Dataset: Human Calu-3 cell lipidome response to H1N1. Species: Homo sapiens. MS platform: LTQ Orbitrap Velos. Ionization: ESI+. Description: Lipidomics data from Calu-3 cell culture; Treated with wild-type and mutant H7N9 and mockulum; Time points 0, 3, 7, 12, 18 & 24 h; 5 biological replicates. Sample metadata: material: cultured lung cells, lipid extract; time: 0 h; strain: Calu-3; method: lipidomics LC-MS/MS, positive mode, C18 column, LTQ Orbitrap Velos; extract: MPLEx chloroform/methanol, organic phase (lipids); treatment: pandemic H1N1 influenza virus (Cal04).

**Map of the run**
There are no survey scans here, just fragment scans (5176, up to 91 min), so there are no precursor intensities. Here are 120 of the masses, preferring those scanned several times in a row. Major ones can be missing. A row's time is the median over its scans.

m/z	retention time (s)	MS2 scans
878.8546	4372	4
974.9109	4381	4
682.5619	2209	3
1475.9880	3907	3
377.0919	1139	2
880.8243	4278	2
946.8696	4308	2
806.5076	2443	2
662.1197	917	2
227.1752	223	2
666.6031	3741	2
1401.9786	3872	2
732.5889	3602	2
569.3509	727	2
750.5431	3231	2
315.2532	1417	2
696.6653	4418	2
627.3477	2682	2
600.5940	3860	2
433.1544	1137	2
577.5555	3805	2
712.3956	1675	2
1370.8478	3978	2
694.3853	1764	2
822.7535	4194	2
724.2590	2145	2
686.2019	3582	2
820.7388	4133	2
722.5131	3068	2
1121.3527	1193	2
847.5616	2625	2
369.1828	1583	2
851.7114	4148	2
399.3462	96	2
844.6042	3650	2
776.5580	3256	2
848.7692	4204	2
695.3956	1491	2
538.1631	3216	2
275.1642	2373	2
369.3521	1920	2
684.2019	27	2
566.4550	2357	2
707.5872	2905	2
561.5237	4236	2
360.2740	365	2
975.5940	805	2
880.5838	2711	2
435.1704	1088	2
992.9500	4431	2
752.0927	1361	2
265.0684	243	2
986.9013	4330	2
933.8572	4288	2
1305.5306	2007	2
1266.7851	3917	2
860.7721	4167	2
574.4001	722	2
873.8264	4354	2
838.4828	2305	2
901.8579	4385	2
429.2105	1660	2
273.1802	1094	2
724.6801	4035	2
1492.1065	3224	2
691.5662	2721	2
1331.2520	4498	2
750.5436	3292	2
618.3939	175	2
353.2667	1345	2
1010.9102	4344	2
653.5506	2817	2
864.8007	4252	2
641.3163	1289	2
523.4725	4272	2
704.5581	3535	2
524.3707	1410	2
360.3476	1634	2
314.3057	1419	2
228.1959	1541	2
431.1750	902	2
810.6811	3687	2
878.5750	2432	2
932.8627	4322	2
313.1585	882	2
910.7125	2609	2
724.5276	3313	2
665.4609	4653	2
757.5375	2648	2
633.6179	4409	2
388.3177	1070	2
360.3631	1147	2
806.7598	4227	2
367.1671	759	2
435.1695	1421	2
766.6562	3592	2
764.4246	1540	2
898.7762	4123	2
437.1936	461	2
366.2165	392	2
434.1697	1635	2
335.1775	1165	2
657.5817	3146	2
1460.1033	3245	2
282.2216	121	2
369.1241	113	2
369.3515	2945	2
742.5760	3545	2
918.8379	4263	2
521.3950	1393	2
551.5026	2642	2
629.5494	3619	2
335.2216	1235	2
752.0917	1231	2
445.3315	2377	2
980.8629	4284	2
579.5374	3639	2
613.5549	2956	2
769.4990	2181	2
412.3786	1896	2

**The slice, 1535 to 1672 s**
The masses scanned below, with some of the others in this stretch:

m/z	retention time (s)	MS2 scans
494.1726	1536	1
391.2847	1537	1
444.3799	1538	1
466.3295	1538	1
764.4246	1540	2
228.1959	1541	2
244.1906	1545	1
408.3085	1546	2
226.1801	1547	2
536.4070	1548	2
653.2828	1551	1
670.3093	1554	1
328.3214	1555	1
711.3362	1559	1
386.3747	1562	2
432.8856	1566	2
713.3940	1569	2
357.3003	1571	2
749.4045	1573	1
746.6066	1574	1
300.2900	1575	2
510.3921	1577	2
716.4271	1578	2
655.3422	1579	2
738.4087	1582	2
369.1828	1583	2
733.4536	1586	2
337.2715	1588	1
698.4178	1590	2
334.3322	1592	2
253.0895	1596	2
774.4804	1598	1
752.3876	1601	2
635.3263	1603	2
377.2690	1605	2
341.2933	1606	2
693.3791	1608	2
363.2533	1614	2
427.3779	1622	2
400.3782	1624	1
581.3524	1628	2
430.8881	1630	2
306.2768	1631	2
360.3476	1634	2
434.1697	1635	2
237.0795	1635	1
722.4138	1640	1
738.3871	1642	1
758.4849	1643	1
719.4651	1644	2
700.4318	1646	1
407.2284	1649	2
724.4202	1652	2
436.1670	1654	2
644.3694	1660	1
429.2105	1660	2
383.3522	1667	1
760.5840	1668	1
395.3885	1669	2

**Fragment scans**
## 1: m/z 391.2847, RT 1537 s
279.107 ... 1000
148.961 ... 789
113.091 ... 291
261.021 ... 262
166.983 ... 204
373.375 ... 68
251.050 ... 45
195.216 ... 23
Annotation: Ion formula probably C24H39O4+. This scan alone may not settle the call. Much of the strong signal is not assigned to this ion.

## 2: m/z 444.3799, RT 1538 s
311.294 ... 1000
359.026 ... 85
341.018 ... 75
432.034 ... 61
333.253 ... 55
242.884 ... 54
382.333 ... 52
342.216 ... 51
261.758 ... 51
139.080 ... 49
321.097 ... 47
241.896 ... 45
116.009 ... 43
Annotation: Tentative formulas, best first: C24H50N3O4+, score 0.19.

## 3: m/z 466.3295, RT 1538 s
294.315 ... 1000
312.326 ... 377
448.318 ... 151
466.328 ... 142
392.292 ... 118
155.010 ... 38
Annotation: Ion C23H49NO6P+, likely [M+H]+ of C23H48NO6P; structure open.
Peak assignments:
- m/z 294.315 C20H40N+ loss of C3H9O6P
- m/z 312.326 C20H42NO+ loss of C3H7O5P
- m/z 392.292 C20H43NO4P+ loss of C3H6O2
- m/z 448.318 C23H47NO5P+ loss of H2O
- m/z 466.328 C23H49NO6P+ precursor

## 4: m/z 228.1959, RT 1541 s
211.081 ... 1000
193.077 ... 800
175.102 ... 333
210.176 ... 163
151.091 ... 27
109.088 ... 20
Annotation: Ion formula probably C13H26NO2+. Much of the strong signal is not assigned to this ion.

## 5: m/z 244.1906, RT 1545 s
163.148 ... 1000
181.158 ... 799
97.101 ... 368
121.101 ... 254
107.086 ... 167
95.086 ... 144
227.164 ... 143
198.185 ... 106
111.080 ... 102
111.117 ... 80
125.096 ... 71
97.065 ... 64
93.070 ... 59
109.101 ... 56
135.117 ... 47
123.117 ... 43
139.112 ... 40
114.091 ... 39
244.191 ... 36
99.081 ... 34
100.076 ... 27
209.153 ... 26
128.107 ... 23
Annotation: The ion is C13H26NO3+.
Peak assignments:
- m/z 93.070 C7H9+
- m/z 95.086 C7H11+ loss of C6H15NO3
- m/z 97.065 C6H9O+ loss of C7H17NO2
- m/z 97.101 C7H13+ loss of C6H13NO3
- m/z 107.086 C8H11+
- m/z 109.101 C8H13+ loss of C5H13NO3
- m/z 111.080 C7H11O+ loss of C6H15NO2
- m/z 111.117 C8H15+ loss of C5H11NO3
- m/z 121.101 C9H13+
- m/z 123.117 C9H15+ loss of C4H11NO3
- m/z 125.096 C8H13O+ loss of C5H13NO2
- m/z 135.117 C10H15+
- m/z 139.112 C9H15O+ loss of C4H11NO2
- m/z 163.148 C12H19+
- m/z 181.158 C12H21O+ loss of CH5NO2
- m/z 198.185 C12H24NO+ loss of CH2O2
- m/z 227.164 C13H23O3+ loss of NH3
- m/z 244.191 C13H26NO3+ precursor

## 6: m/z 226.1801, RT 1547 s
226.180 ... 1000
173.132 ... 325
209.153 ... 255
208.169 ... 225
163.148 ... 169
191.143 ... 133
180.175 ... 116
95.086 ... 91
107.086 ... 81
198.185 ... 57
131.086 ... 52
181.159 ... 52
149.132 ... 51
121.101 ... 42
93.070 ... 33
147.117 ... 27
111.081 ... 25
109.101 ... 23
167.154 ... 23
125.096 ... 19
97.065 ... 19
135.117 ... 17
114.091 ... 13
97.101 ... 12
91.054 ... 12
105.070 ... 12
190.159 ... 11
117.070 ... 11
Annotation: The ion is C13H24NO2+.
Peak assignments:
- m/z 93.070 C7H9+ loss of C6H15NO2
- m/z 95.086 C7H11+ loss of C6H13NO2
- m/z 97.065 C6H9O+ loss of C7H15NO
- m/z 107.086 C8H11+ loss of C5H13NO2
- m/z 109.101 C8H13+ loss of C5H11NO2
- m/z 111.081 C7H11O+ loss of C6H13NO
- m/z 121.101 C9H13+ loss of C4H11NO2
- m/z 125.096 C8H13O+ loss of C5H11NO
- m/z 131.086 C10H11+
- m/z 135.117 C10H15+ loss of C3H9NO2
- m/z 147.117 C11H15+
- m/z 149.132 C11H17+ loss of C2H7NO2
- m/z 163.148 C12H19+ loss of CH5NO2
- m/z 173.132 C13H17+ loss of 2 H2O + NH3
- m/z 180.175 C12H22N+ loss of CH2O2
- m/z 181.159 C12H21O+ loss of CH3NO
- m/z 191.143 C13H19O+ loss of H2O + NH3
- m/z 198.185 C12H24NO+ loss of CO
- m/z 208.169 C13H22NO+ loss of H2O
- m/z 209.153 C13H21O2+ loss of NH3
- m/z 226.180 C13H24NO2+ precursor

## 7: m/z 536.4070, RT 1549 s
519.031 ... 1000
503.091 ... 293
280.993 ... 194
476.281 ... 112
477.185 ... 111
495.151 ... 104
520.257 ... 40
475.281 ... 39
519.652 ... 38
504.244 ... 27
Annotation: The ion is C28H59NO6P+. This scan alone may not settle the call. Much of the strong signal is not assigned to this ion.

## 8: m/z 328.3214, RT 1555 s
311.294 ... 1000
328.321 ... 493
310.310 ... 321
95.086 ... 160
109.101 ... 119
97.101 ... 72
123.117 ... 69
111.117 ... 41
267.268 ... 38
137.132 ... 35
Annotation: [M+H]+ of C20H41NO2; probably NAE 18:0, CCCCCCCCCCCCCCCCCC(=O)NCCO or a near isomer.
Peak assignments:
- m/z 95.086 C7H11+
- m/z 97.101 C7H13+
- m/z 109.101 C8H13+
- m/z 111.117 C8H15+
- m/z 123.117 C9H15+
- m/z 310.310 C20H40NO+ loss of H2O
- m/z 311.294 C20H39O2+ loss of NH3
- m/z 328.321 C20H42NO2+ precursor

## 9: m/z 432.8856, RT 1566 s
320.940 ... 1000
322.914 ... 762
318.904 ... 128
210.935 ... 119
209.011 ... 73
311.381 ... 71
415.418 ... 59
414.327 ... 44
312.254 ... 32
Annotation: Likely inorganic or metal-containing ion. This scan alone may not settle the call.

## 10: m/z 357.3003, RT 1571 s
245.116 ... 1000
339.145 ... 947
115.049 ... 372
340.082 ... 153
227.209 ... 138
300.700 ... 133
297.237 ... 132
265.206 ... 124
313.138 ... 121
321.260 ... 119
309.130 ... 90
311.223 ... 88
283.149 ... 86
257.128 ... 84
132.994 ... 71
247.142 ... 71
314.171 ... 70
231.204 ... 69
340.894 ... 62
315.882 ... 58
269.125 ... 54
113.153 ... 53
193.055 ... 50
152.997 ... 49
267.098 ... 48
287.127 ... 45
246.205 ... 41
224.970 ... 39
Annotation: The ion is C21H41O4+. This scan alone may not settle the call. Much of the strong signal is not assigned to this ion.

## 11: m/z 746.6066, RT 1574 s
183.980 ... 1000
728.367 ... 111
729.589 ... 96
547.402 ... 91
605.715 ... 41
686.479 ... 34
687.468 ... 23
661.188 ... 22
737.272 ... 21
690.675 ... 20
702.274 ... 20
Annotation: Ion formula probably C42H85NO7P+.

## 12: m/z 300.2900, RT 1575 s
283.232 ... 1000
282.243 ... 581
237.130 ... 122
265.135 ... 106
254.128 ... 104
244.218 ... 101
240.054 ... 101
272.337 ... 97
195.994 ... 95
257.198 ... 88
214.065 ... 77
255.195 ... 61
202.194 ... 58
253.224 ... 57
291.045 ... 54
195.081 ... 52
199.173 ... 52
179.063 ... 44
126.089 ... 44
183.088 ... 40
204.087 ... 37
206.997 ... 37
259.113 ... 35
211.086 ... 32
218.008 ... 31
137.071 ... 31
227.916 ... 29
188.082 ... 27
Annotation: Ion formula probably C18H38NO2+. Much of the strong signal is not assigned to this ion.

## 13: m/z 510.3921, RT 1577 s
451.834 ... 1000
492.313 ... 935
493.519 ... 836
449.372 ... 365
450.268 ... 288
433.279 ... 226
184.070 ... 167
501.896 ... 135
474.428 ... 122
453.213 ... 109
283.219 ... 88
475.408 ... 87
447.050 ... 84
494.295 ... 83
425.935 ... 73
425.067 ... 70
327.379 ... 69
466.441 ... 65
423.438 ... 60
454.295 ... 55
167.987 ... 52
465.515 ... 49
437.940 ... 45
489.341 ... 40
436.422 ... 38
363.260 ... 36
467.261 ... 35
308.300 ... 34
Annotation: Ion formula probably C26H57NO6P+. Much of the strong signal is not assigned to this ion.

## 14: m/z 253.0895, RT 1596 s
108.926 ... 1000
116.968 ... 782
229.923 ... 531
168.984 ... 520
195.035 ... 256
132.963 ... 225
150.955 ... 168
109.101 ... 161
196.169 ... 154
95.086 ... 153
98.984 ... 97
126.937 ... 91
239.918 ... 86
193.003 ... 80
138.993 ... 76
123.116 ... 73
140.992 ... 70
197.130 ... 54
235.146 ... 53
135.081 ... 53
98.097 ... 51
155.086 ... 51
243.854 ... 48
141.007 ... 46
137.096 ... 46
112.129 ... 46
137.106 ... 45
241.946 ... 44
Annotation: Fragments with one fitting formula: 135.081 C9H11O+, 123.116 C9H15+, 109.101 C8H13+, 95.086 C7H11+.

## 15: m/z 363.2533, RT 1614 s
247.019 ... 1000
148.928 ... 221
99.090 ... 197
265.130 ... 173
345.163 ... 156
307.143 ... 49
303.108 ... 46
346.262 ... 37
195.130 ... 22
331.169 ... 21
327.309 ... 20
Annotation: The ion is C22H35O4+. This scan alone may not settle the call. Much of the strong signal is not assigned to this ion.

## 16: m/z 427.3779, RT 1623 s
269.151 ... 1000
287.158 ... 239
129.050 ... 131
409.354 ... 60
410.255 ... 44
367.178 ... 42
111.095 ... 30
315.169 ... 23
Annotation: The ion is C26H51O4+. This scan alone may not settle the call. Much of the strong signal is not assigned to this ion.

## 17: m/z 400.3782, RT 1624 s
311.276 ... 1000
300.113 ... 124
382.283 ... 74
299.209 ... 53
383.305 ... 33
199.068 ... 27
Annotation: The ion is C24H50NO3+. This scan alone may not settle the call. Much of the strong signal is not assigned to this ion.

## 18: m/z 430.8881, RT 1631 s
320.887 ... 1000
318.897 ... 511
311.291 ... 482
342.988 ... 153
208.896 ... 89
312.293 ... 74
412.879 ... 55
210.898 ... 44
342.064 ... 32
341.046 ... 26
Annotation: Likely inorganic or metal-containing ion. This scan alone may not settle the call.

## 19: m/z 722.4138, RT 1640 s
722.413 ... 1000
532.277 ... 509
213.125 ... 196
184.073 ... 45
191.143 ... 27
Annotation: Tentatively Antioxidant TH-1790, Cc1cc(C(C)(C)C)c(O)c(C)c1Cn1c(=O)n(Cc2c(C)cc(C(C)(C)C)c(O)c2C)c(=O)n(Cc2c(C)cc(C(C)(C)C)c(O)c2C)c1=O (C42H57N3O6, [M+Na]+).
Peak assignments:
- m/z 191.143 C13H19O+
- m/z 213.125 C13H18NaO+
- m/z 532.277 C29H39N3NaO5+ loss of C13H18O
- m/z 722.413 C42H57N3NaO6+ precursor
Candidates for C42H57N3O6 [M+Na]+, with the chance of each:
- Antioxidant TH-1790, Cc1cc(C(C)(C)C)c(O)c(C)c1Cn1c(=O)n(Cc2c(C)cc(C(C)(C)C)c(O)c2C)c(=O)n(Cc2c(C)cc(C(C)(C)C)c(O)c2C)c1=O 57%
- CCc1cc(Cn2c(=O)n(Cc3cc(CC)c(O)c(C(C)(C)C)c3)c(=O)n(Cc3cc(CC)c(O)c(C(C)(C)C)c3)c2=O)cc(C(C)(C)C)c1O 4%
- CC(C)c1cc(Cn2c(=O)n(Cc3cc(C(C)C)c(O)c(C(C)C)c3)c(=O)n(Cc3cc(C(C)C)c(O)c(C(C)C)c3)c2=O)cc(C(C)C)c1O 4%
- not listed 35%

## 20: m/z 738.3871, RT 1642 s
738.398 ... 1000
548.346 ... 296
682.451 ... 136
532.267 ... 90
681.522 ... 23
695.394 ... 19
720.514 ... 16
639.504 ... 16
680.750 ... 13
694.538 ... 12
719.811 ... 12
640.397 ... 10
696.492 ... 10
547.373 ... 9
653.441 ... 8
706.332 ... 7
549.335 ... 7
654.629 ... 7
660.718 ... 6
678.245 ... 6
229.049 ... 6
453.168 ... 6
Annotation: Comes out with scan 19, and together they fit one molecule, C42H57N3O6, as [M+Na]+ there and [M+K]+ here. So this ion is probably C42H57KN3O6+.

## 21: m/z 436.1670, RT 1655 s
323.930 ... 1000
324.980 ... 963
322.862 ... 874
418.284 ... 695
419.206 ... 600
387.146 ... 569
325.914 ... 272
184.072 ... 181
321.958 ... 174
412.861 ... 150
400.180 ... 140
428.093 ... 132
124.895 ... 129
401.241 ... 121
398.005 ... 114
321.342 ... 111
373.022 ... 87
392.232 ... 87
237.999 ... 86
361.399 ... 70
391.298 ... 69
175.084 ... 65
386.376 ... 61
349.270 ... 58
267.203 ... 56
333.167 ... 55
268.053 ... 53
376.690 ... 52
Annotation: Ion formula probably C24H23FN3O4+.

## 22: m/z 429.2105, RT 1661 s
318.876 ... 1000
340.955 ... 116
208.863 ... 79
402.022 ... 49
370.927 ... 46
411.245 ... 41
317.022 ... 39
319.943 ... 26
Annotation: The ion is C20H38NaO4S2+. This ion alone may not settle the call. Much of the strong signal is not assigned to this ion.

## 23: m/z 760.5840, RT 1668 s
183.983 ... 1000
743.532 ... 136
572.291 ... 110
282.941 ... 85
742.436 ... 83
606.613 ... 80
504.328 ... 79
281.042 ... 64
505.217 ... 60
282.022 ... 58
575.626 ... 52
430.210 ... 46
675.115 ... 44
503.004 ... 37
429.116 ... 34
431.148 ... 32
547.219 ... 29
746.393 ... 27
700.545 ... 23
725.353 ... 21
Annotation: Ion formula probably C42H83NO8P+. This scan alone may not settle the call. Much of the strong signal is not assigned to this ion.

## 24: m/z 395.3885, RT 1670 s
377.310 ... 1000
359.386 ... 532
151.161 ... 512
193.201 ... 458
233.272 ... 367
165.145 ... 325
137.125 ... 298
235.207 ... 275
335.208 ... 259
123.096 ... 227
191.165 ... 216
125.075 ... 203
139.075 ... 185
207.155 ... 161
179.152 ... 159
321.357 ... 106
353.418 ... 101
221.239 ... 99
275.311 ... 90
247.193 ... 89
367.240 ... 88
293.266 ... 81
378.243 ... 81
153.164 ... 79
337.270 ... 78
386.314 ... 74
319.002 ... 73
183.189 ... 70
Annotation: The ion is C26H51O2+. This scan alone may not settle the call. Much of the strong signal is not assigned to this ion.

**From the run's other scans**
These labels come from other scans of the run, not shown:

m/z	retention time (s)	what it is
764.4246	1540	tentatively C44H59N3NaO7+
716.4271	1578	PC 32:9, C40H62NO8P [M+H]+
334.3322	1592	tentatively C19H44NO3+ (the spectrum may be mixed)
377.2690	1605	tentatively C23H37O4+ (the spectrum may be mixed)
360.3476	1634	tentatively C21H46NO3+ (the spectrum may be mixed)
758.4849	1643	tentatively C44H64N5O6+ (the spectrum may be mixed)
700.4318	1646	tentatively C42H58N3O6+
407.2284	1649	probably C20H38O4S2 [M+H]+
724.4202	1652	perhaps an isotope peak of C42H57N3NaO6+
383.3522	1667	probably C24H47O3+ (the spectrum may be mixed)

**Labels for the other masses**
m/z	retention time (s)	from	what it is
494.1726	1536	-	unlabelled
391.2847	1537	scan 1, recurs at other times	tentatively C24H39O4+ (the spectrum may be mixed) (perhaps background, or a peak's tail)
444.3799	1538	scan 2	unlabelled
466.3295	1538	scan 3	probably C23H48NO6P [M+H]+
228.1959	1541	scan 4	tentatively C13H26NO2+ (the spectrum may be mixed)
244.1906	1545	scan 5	C13H26NO3+
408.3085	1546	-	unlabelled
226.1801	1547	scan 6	C13H24NO2+
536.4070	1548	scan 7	probably C28H59NO6P+ (the spectrum may be mixed)
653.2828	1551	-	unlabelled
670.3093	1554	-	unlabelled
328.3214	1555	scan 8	likely NAE 18:0 or an isomer, C20H41NO2 [M+H]+
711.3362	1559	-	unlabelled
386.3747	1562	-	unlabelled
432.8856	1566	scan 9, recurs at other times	probably an inorganic or metal-containing ion (perhaps background, or a peak's tail)
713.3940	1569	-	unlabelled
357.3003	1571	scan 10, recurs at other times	probably C21H41O4+ (the spectrum may be mixed) (perhaps background, or a peak's tail)
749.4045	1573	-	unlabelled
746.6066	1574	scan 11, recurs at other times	tentatively C42H85NO7P+ (perhaps background, or a peak's tail)
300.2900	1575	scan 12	tentatively C18H38NO2+ (the spectrum may be mixed)
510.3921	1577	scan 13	tentatively C26H57NO6P+ (the spectrum may be mixed)
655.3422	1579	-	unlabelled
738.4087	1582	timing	probably [M+Na]+ of the molecule that gives 716.4271 (PC 32:9)
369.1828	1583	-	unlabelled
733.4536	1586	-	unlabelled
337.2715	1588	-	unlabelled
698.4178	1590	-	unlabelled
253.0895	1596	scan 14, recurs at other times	unlabelled (perhaps background, or a peak's tail)
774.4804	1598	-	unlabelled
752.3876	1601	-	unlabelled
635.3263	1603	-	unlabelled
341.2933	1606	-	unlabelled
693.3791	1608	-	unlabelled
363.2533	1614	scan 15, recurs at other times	probably C22H35O4+ (the spectrum may be mixed) (perhaps background, or a peak's tail)
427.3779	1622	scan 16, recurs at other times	probably C26H51O4+ (the spectrum may be mixed) (perhaps background, or a peak's tail)
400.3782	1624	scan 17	probably C24H50NO3+ (the spectrum may be mixed)
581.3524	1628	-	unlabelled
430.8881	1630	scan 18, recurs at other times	probably an inorganic or metal-containing ion (perhaps background, or a peak's tail)
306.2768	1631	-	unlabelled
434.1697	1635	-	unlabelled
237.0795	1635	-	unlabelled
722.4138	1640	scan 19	tentatively Antioxidant TH-1790, C42H57N3O6 [M+Na]+, usually a lab contaminant
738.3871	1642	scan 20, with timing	probably [M+K]+ of the molecule that gives 722.4138 (tentatively Antioxidant TH-1790), usually a lab contaminant
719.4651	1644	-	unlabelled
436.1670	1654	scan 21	tentatively C24H23FN3O4+
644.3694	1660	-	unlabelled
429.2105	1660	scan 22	probably C20H38NaO4S2+ (the spectrum may be mixed)
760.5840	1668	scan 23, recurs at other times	tentatively C42H83NO8P+ (the spectrum may be mixed) (perhaps background, or a peak's tail)
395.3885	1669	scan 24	probably C26H51O2+ (the spectrum may be mixed)

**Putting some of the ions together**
- At 1578 s, 2 masses probably come from one molecule, PC 32:9 (C40H62NO8P): 716.4271 [M+H]+ and 738.4087 [M+Na]+.
- At 1640 s, 2 masses probably come from one molecule, tentatively Antioxidant TH-1790 (C42H57N3O6), usually a lab contaminant: 722.4138 [M+Na]+ and 738.3871 [M+K]+.